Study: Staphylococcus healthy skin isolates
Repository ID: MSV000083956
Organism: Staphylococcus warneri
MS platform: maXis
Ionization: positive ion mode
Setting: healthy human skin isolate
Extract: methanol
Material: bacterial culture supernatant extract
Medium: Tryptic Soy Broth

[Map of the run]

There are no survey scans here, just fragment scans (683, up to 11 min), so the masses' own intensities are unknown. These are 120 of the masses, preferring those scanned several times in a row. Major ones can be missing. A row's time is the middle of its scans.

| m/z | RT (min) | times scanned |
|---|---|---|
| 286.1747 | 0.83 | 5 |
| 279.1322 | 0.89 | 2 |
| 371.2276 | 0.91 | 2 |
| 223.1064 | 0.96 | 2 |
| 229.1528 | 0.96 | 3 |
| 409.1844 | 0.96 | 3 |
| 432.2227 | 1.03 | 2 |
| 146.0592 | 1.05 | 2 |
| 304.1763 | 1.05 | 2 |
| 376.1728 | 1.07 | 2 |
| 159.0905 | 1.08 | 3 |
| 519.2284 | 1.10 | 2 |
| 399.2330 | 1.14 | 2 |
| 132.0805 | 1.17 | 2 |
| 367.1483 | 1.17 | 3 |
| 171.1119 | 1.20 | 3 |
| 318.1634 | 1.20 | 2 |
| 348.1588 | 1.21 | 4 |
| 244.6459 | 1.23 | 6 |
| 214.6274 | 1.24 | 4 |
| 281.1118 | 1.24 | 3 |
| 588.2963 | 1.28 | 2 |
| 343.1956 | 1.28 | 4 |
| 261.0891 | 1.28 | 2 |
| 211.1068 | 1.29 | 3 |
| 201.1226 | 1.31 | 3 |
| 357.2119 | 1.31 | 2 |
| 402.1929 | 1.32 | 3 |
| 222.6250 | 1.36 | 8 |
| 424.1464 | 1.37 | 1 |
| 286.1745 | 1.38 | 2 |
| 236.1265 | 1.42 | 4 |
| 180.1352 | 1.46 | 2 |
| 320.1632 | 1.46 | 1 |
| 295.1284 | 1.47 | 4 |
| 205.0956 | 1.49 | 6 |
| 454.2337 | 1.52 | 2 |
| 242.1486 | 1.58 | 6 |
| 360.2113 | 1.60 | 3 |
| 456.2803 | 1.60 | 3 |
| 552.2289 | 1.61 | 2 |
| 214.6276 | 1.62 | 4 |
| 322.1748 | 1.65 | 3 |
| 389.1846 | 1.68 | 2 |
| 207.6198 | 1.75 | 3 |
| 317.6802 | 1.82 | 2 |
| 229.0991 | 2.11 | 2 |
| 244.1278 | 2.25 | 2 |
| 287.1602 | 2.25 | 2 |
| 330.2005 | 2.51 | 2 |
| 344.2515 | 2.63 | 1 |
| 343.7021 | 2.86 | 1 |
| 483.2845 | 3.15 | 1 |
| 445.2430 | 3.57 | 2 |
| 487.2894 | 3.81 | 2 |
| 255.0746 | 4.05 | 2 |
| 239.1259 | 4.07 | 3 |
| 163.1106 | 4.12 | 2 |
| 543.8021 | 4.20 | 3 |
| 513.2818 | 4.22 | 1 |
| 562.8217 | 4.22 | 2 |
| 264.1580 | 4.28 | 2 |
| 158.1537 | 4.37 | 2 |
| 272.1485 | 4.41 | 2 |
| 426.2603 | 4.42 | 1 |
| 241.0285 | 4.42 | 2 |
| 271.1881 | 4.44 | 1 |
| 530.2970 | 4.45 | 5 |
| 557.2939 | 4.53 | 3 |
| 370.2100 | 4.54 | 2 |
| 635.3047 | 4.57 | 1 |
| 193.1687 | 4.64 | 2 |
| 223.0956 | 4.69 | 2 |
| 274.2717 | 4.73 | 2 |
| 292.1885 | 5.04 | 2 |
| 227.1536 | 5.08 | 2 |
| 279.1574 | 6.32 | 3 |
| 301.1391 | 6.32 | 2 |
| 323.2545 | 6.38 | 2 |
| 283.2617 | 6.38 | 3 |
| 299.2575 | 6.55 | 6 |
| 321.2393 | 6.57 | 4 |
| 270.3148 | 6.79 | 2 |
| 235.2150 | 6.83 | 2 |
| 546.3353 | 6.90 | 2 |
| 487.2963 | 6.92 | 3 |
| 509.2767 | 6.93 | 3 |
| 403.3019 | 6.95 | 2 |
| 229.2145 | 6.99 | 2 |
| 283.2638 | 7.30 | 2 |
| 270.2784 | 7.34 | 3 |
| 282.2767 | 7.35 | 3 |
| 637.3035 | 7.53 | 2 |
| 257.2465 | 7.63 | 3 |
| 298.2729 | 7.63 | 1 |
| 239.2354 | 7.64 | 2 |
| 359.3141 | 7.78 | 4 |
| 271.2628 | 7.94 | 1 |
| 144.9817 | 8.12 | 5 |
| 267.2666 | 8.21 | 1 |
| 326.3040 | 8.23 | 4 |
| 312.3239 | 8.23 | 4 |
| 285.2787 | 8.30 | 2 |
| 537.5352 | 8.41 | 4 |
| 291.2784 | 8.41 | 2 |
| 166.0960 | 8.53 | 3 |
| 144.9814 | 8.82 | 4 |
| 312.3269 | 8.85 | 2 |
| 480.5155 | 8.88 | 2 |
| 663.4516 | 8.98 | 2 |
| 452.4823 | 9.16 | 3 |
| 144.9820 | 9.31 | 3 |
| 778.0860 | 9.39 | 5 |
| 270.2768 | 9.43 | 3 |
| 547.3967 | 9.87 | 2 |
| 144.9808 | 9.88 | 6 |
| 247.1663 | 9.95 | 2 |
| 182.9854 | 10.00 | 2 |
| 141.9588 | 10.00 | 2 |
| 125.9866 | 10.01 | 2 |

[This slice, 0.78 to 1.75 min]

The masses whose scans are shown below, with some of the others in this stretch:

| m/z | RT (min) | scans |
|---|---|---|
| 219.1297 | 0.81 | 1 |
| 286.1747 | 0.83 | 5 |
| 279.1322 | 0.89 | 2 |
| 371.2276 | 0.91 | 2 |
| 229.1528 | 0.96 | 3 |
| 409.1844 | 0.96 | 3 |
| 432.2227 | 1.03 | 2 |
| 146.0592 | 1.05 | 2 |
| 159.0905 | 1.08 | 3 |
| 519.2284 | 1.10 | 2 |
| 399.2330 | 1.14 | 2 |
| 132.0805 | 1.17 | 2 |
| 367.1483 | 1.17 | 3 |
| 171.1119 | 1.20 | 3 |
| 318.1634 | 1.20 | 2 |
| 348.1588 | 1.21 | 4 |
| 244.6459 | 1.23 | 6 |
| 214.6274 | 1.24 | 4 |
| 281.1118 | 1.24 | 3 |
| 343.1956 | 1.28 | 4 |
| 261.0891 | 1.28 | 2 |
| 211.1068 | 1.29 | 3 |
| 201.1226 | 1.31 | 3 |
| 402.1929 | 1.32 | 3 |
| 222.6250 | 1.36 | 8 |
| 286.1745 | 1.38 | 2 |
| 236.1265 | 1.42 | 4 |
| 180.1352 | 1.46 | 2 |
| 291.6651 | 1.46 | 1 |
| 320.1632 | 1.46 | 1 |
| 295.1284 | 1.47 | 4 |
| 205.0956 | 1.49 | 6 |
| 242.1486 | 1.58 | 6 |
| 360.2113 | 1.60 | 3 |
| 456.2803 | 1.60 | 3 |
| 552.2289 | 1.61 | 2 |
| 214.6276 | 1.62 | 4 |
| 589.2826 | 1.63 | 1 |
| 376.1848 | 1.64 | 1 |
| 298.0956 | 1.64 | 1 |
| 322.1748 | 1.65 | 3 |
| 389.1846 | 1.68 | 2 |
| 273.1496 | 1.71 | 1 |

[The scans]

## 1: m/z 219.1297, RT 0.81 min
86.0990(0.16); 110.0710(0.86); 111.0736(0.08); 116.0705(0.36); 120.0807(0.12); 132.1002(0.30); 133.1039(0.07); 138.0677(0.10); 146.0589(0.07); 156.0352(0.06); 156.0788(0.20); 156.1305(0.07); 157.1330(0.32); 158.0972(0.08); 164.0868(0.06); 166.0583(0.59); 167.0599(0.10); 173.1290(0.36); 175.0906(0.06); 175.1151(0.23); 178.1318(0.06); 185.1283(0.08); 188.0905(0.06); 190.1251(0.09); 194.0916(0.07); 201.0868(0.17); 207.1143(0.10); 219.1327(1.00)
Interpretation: Possibly a dimer of the ion at 110.0710.

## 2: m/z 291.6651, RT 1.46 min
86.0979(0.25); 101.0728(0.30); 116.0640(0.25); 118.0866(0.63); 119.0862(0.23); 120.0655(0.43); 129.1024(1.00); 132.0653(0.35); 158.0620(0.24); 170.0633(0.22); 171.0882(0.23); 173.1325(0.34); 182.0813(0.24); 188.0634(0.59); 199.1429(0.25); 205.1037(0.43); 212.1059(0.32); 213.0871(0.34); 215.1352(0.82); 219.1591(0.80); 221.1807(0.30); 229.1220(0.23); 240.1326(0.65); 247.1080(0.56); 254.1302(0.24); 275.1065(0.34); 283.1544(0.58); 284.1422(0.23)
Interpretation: Fragments with one fitting formula: 86.0979 C5H12N+.

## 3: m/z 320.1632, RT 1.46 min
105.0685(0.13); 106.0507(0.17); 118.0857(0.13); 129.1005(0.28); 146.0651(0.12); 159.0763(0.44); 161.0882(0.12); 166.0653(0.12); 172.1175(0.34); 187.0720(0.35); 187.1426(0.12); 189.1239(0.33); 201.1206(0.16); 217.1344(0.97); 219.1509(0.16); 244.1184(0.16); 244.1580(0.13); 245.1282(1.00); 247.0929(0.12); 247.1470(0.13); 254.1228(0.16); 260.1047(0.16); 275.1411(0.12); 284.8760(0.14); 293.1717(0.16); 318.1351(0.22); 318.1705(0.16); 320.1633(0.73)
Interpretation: C13H26N3O4S+; most likely C13H25N3O4S as [M+H]+. No structure assigned. A better scan would help confirm this. (p = 0.92).
Peak formulas, by exact mass:
  320.1633 C13H26N3O4S+ (precursor)
  275.1411 C12H23N2O3S+ loss of CH3NO
  260.1047 C10H18N3O3S+ loss of C3H8O
  247.1470 C11H23N2O2S+ loss of C2H3NO2
  189.1239 C8H17N2O3+
  187.1426 C9H19N2O2+
  187.0720 C7H11N2O4+
  159.0763 C6H11N2O3+
  129.1005 C6H13N2O+
  118.0857 C5H12NO2+
  106.0507 C3H8NO3+
  105.0685 C8H9+
Possible structures for C13H25N3O4S [M+H]+ (probability):
  Met-Leu-Gly, CSCCC(N)C(=O)NC(CC(C)C)C(=O)NCC(=O)O: 10%
  Met-Ile-Gly, CCC(C)C(NC(=O)C(N)CCSC)C(=O)NCC(=O)O: 10%
  not listed: 80%

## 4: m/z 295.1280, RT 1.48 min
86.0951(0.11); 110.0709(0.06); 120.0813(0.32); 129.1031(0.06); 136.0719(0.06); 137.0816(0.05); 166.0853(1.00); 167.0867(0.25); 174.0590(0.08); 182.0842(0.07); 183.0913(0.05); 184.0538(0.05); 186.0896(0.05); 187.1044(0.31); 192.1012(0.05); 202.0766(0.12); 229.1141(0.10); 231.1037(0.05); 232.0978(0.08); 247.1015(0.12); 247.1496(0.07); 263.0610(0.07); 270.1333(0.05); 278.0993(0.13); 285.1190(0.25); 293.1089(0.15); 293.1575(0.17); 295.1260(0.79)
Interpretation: [M+H]+ of C14H18N2O5; best candidate, uncertain: Glutamylphenylalanine, NC(CCC(=O)NC(Cc1ccccc1)C(=O)O)C(=O)O. (p = 0.58). Likely class: Carboxylic acids and derivatives.
Peak formulas, by exact mass:
  295.1260 C14H19N2O5+ (precursor)
  278.0993 C14H16NO5+ loss of NH3
  232.0978 C13H14NO3+ loss of CH5NO2
  192.1012 C11H14NO2+
  186.0896 C12H12NO+
  183.0913 C12H11N2+
  166.0853 C9H12NO2+
  137.0816 C5H13O4+
  129.1031 C6H13N2O+
  120.0813 C8H10N+
  86.0951 C5H12N+
Possible structures for C14H18N2O5 [M+H]+ (probability):
  Glutamylphenylalanine, NC(CCC(=O)NC(Cc1ccccc1)C(=O)O)C(=O)O: 58%
  4-amino-4-[(1-carboxy-2-phenylethyl)carbamoyl]butanoic acid, NC(CCC(=O)O)C(=O)NC(Cc1ccccc1)C(=O)O: 15%
  not listed: 27%

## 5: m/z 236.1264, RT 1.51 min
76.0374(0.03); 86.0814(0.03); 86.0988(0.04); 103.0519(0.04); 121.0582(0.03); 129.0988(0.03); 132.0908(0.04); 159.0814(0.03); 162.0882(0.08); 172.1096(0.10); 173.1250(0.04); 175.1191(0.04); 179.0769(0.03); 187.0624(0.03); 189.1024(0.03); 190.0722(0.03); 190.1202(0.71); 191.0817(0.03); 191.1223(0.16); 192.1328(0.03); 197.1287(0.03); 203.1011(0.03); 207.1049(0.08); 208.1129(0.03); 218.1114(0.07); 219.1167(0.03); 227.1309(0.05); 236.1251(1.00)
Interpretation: C13H18NO3+; most likely C13H17NO3 as [M+H]+. No structure assigned. A better scan would help confirm this. (p = 0.91).
Peak formulas, by exact mass:
  236.1251 C13H18NO3+ (precursor)
  190.1202 C12H16NO+ loss of CH2O2
  159.0814 C11H11O+ loss of C2H7NO2
  76.0374 C2H6NO2+

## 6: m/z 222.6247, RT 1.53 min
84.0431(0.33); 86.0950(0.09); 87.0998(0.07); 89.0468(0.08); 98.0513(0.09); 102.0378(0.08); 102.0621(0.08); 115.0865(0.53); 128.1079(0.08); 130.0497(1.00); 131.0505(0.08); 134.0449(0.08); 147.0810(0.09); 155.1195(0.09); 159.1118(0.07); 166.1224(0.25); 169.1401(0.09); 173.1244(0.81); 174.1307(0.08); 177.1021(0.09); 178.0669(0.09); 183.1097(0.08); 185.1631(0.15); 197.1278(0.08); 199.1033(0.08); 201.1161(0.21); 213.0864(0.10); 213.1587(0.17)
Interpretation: Not annotated.

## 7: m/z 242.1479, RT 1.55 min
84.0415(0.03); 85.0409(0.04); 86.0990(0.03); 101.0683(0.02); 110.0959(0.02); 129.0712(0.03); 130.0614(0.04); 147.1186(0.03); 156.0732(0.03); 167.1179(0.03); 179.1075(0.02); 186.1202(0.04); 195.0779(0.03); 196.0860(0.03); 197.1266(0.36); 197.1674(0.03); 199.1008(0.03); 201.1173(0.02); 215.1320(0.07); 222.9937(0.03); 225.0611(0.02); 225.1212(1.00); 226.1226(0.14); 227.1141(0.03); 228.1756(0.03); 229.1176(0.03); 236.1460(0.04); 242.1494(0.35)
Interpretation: C11H20N3O3+; most likely C11H19N3O3 as [M+H]+. No structure assigned. A better scan would help confirm this. (p = 0.73).
Peak formulas, by exact mass:
  242.1494 C11H20N3O3+ (precursor)
  225.1212 C11H17N2O3+ loss of NH3
  197.1266 C10H17N2O2+ loss of CH3NO
  130.0614 C4H8N3O2+
  85.0409 C3H5N2O+

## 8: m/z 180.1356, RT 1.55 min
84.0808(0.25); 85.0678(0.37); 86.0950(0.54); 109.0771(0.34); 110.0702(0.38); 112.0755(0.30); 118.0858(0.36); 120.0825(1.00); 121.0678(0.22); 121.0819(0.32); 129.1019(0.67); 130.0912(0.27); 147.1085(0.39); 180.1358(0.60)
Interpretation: Ion formula probably C11H18NO+. A better scan would help confirm this.

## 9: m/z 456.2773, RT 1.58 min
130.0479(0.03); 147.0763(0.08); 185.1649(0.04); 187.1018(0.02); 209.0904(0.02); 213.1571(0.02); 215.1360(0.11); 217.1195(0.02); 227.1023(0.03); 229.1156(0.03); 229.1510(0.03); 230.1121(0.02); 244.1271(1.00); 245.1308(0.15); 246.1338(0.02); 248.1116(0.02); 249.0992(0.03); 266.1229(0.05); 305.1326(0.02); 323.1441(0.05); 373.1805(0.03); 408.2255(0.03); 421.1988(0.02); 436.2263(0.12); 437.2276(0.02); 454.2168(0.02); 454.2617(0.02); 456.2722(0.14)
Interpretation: C21H38N5O6+; most likely C21H37N5O6 as [M+H]+. No structure assigned. (p = 0.71).
Peak formulas, by exact mass:
  266.1229 C11H16N5O3+
  147.0763 C5H11N2O3+
Possible structures for C21H37N5O6 [M+H]+ (probability):
  CCC(C)C(N)C(=O)NC(C(=O)N1CCCC1C(=O)NC(CCC(N)=O)C(=O)O)C(C)C (in silico): 6%
  CC(C)CC(N)C(=O)NC(C(=O)N1CCCC1C(=O)NC(CCC(N)=O)C(=O)O)C(C)C (in silico): 4%
  not listed: 90%

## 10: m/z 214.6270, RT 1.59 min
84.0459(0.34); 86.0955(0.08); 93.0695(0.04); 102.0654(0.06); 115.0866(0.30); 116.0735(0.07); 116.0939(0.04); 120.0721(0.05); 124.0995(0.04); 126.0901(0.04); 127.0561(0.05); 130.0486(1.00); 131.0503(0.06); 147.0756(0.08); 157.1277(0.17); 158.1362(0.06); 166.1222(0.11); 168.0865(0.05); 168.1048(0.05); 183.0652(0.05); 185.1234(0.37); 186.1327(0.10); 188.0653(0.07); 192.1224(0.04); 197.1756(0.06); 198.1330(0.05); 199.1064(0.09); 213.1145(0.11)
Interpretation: Not annotated.

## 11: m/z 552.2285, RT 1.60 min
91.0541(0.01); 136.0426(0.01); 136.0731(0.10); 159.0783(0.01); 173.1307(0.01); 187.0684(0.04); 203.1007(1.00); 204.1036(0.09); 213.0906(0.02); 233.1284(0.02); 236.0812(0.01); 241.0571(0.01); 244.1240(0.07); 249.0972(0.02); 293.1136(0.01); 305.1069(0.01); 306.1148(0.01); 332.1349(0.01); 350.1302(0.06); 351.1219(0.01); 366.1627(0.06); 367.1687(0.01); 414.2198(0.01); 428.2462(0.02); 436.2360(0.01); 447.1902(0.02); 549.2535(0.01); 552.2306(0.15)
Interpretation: [M+H]+ of C24H33N5O10; a weak lead is CC(NC(=O)C(N)CC(=O)O)C(=O)NC(Cc1ccc(O)cc1)C(=O)N1CCCC1C(=O)NC(CO)C(=O)O or something close to it. (p = 0.53).
Peak formulas, by exact mass:
  552.2306 C24H34N5O10+ (precursor)
  244.1240 C5H18N5O6+

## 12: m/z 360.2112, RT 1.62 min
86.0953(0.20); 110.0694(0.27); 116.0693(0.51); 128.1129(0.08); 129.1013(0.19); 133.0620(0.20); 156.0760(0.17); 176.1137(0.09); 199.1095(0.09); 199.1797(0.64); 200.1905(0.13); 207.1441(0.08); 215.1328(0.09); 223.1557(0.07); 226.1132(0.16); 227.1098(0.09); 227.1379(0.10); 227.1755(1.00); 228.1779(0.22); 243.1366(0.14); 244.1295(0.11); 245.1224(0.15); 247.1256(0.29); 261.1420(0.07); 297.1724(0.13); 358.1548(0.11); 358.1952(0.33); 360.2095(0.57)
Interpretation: C16H30N3O6+; most likely C16H29N3O6 as [M+H]+. No structure assigned. A better scan would help confirm this. (p = 0.92).
Peak formulas, by exact mass:
  360.2095 C16H30N3O6+ (precursor)
  261.1420 C11H21N2O5+ loss of C5H9NO
  247.1256 C10H19N2O5+
  244.1295 C10H18N3O4+
  227.1755 C12H23N2O2+
  227.1379 C11H19N2O3+
  223.1557 C10H23O5+
  199.1797 C11H23N2O+
  156.0760 C6H10N3O2+
  133.0620 C4H9N2O3+
  129.1013 C6H13N2O+
  116.0693 C5H10NO2+
  110.0694 C5H8N3+
  86.0953 C5H12N+
Possible structures for C16H29N3O6 [M+H]+ (probability):
  Leu-Leu-Asp, CC(C)CC(N)C(=O)NC(CC(C)C)C(=O)NC(CC(=O)O)C(=O)O: 10%
  Ile-Ile-Asp, CCC(C)C(N)C(=O)NC(C(=O)NC(CC(=O)O)C(=O)O)C(C)CC: 9%
  Leu-Ile-Asp, CCC(C)C(NC(=O)C(N)CC(C)C)C(=O)NC(CC(=O)O)C(=O)O: 9%
  Ile-Leu-Asp, CCC(C)C(N)C(=O)NC(CC(C)C)C(=O)NC(CC(=O)O)C(=O)O: 9%
  not listed: 63%

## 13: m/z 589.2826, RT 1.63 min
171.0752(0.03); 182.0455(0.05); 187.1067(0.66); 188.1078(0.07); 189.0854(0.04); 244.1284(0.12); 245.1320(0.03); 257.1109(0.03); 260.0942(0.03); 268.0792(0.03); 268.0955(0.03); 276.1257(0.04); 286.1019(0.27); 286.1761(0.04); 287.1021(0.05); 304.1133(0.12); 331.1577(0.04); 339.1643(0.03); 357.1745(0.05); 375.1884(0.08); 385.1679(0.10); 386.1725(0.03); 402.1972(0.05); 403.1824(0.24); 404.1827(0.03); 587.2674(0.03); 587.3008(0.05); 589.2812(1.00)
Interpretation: Ion formula probably C24H41N6O11+. (p = 0.75).
Peak formulas, by exact mass:
  589.2812 C24H41N6O11+ (precursor)
  286.1761 C13H24N3O4+
  244.1284 C10H18N3O4+
  187.1067 C8H15N2O3+
  171.0752 C7H11N2O3+

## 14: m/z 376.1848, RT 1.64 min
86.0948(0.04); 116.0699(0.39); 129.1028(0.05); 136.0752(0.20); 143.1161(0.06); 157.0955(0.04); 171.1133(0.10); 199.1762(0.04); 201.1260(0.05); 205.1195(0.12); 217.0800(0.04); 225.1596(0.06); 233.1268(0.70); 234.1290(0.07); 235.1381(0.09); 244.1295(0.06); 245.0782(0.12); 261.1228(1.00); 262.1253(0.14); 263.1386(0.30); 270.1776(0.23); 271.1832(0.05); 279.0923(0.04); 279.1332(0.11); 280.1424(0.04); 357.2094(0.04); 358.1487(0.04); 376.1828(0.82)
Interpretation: [M+H]+ of C19H25N3O5; a weak lead is Pro-Tyr-Pro, O=C(NC(Cc1ccc(O)cc1)C(=O)N1CCCC1C(=O)O)C1CCCN1 or something close to it. (p = 0.68).
Peak formulas, by exact mass:
  376.1828 C19H26N3O5+ (precursor)
  279.1332 C14H19N2O4+ loss of C5H7NO
  263.1386 C14H19N2O3+
  261.1228 C14H17N2O3+
  245.0782 C14H13O4+
  244.1295 C10H18N3O4+
  233.1268 C13H17N2O2+
  225.1596 C12H21N2O2+
  205.1195 C8H17N2O4+
  201.1260 C14H17O+
  171.1133 C8H15N2O2+
  157.0955 C7H13N2O2+
  143.1161 C7H15N2O+
  136.0752 C8H10NO+
  129.1028 C6H13N2O+
  116.0699 C5H10NO2+

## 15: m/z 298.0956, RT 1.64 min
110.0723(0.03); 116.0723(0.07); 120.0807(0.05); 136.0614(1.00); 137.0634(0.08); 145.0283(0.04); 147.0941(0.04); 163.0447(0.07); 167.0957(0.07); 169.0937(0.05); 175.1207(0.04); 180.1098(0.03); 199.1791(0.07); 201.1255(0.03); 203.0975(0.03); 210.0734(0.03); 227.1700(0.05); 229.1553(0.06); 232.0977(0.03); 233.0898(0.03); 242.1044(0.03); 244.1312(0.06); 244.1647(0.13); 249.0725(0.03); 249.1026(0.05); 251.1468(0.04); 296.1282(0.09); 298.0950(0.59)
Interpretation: [M+H]+ of C11H15N5O3S; best candidate, uncertain: 5'-methylthioadenosine, CSCC1OC(n2cnc3c(N)ncnc32)C(O)C1O. (p = 0.58).
Peak formulas, by exact mass:
  298.0950 C11H16N5O3S+ (precursor)
  136.0614 C5H6N5+
  120.0807 C8H10N+
  116.0723 C5H10NO2+
Possible structures for C11H15N5O3S [M+H]+ (probability):
  5'-methylthioadenosine, CSCC1OC(n2cnc3c(N)ncnc32)C(O)C1O: 58%
  CSC1C(O)C(CO)OC1n1cnc2c(N)ncnc21: 11%
  CC1(n2cnc3c(N)ncnc32)OC(CO)C(O)C1S: 6%
  not listed: 25%

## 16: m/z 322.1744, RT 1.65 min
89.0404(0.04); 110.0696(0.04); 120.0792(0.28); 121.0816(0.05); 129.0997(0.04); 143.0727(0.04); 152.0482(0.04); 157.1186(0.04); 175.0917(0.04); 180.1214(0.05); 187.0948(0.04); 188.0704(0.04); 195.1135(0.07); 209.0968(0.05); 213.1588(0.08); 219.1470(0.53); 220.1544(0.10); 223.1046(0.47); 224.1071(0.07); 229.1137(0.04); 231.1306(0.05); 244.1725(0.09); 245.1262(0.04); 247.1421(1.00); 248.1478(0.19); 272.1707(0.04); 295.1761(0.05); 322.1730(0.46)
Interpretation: [M+H]+ of C16H23N3O4; a weak lead is Val-Phe-Gly, CC(C)C(N)C(=O)NC(Cc1ccccc1)C(=O)NCC(=O)O or something close to it. A better scan would help confirm this. (p = 0.61).
Peak formulas, by exact mass:
  322.1730 C16H24N3O4+ (precursor)
  247.1421 C14H19N2O2+ loss of C2H5NO2
  219.1470 C13H19N2O+
  213.1588 C11H21N2O2+
  209.0968 C15H13O+
  195.1135 C10H15N2O2+
  180.1214 C7H18NO4+
  120.0792 C8H10N+
  110.0696 C5H8N3+

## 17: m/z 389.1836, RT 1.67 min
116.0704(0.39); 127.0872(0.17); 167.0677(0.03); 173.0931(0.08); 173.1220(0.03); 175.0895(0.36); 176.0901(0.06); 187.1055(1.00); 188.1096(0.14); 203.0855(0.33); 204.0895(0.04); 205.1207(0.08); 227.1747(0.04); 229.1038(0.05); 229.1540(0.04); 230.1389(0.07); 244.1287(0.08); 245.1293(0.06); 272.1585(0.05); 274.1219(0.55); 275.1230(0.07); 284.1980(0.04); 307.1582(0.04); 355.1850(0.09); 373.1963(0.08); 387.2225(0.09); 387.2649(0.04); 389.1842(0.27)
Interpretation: C16H29N4O5S+; most likely C16H28N4O5S as [M+H]+. No structure assigned. (p = 0.80).
Peak formulas, by exact mass:
  389.1842 C16H29N4O5S+ (precursor)
  284.1980 C14H26N3O3+
  274.1219 C11H20N3O3S+
  272.1585 C12H22N3O4+
  244.1287 C10H18N3O4+
  230.1389 C11H20NO4+
  229.1540 C11H21N2O3+
  227.1747 C12H23N2O2+
  187.1055 C8H15N2O3+
  175.0895 C7H15N2OS+
  173.0931 C7H13N2O3+
  127.0872 C6H11N2O+
  116.0704 C5H10NO2+
Possible structures for C16H28N4O5S [M+H]+ (probability):
  CSCCC(NC(=O)C(C)N)C(=O)NC(C)C(=O)N1CCCC1C(=O)O (in silico): 8%
  CSCCC(N)C(=O)NC(C)C(=O)NC(C)C(=O)N1CCCC1C(=O)O (in silico): 3%
  not listed: 89%

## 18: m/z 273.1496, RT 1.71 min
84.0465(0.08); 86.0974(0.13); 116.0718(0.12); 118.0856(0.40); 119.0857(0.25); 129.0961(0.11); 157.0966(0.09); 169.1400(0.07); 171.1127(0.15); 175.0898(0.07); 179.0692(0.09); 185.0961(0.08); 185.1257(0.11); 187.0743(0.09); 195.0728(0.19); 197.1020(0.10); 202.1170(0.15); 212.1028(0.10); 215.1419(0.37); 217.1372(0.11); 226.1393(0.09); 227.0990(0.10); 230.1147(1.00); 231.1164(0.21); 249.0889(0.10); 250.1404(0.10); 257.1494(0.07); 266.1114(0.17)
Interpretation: Fragments with one fitting formula: 118.0856 C5H12NO2+, 86.0974 C5H12N+.

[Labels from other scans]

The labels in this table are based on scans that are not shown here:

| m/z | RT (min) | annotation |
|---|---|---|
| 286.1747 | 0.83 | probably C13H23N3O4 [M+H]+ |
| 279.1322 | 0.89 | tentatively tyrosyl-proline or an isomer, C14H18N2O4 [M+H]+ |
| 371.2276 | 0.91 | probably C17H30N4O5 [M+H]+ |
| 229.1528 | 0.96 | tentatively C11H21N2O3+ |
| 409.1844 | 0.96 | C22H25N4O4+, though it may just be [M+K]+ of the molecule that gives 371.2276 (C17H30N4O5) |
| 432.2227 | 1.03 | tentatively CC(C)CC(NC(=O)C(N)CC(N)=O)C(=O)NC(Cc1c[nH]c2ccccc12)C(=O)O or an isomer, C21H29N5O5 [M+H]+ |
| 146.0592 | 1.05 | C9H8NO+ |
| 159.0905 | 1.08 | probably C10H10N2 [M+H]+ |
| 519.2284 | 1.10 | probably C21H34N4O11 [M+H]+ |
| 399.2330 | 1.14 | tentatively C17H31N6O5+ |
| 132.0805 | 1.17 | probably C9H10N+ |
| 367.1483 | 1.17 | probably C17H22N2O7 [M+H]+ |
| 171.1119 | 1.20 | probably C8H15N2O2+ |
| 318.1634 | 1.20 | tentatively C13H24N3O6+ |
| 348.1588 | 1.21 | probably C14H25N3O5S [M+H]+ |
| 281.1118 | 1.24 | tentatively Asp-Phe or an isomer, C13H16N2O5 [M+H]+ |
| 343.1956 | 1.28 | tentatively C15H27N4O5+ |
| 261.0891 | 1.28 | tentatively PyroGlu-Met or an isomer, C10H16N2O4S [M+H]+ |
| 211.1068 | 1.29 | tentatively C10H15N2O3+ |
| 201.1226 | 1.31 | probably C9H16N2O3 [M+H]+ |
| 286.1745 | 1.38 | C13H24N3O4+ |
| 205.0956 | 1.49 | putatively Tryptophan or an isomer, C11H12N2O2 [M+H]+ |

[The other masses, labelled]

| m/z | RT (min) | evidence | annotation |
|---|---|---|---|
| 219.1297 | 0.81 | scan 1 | unassigned |
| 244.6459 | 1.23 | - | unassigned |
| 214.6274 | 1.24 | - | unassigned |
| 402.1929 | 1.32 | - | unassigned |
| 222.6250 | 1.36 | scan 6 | unassigned |
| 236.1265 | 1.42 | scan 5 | probably C13H17NO3 [M+H]+ |
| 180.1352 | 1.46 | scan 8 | tentatively C11H18NO+ |
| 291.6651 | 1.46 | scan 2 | unassigned |
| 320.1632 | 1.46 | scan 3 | probably C13H25N3O4S [M+H]+ |
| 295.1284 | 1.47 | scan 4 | tentatively Glutamylphenylalanine, C14H18N2O5 [M+H]+ |
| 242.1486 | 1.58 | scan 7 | probably C11H19N3O3 [M+H]+ |
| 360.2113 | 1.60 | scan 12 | probably C16H29N3O6 [M+H]+ |
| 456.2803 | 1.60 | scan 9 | probably C21H37N5O6 [M+H]+ |
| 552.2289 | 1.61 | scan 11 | tentatively CC(NC(=O)C(N)CC(=O)O)C(=O)NC(Cc1ccc(O)cc1)C(=O)N1CCCC1C(=O)NC(CO)C(=O)O or an isomer, C24H33N5O10 [M+H]+ |
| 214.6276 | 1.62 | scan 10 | unassigned |
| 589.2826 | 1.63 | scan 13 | tentatively C24H41N6O11+ |
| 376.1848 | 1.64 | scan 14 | tentatively Pro-Tyr-Pro or an isomer, C19H25N3O5 [M+H]+ |
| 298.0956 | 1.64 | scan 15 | tentatively 5'-methylthioadenosine, C11H15N5O3S [M+H]+ |
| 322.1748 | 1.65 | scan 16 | tentatively Val-Phe-Gly or an isomer, C16H23N3O4 [M+H]+ |
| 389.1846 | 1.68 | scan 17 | probably C16H28N4O5S [M+H]+ |
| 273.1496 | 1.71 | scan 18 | unassigned |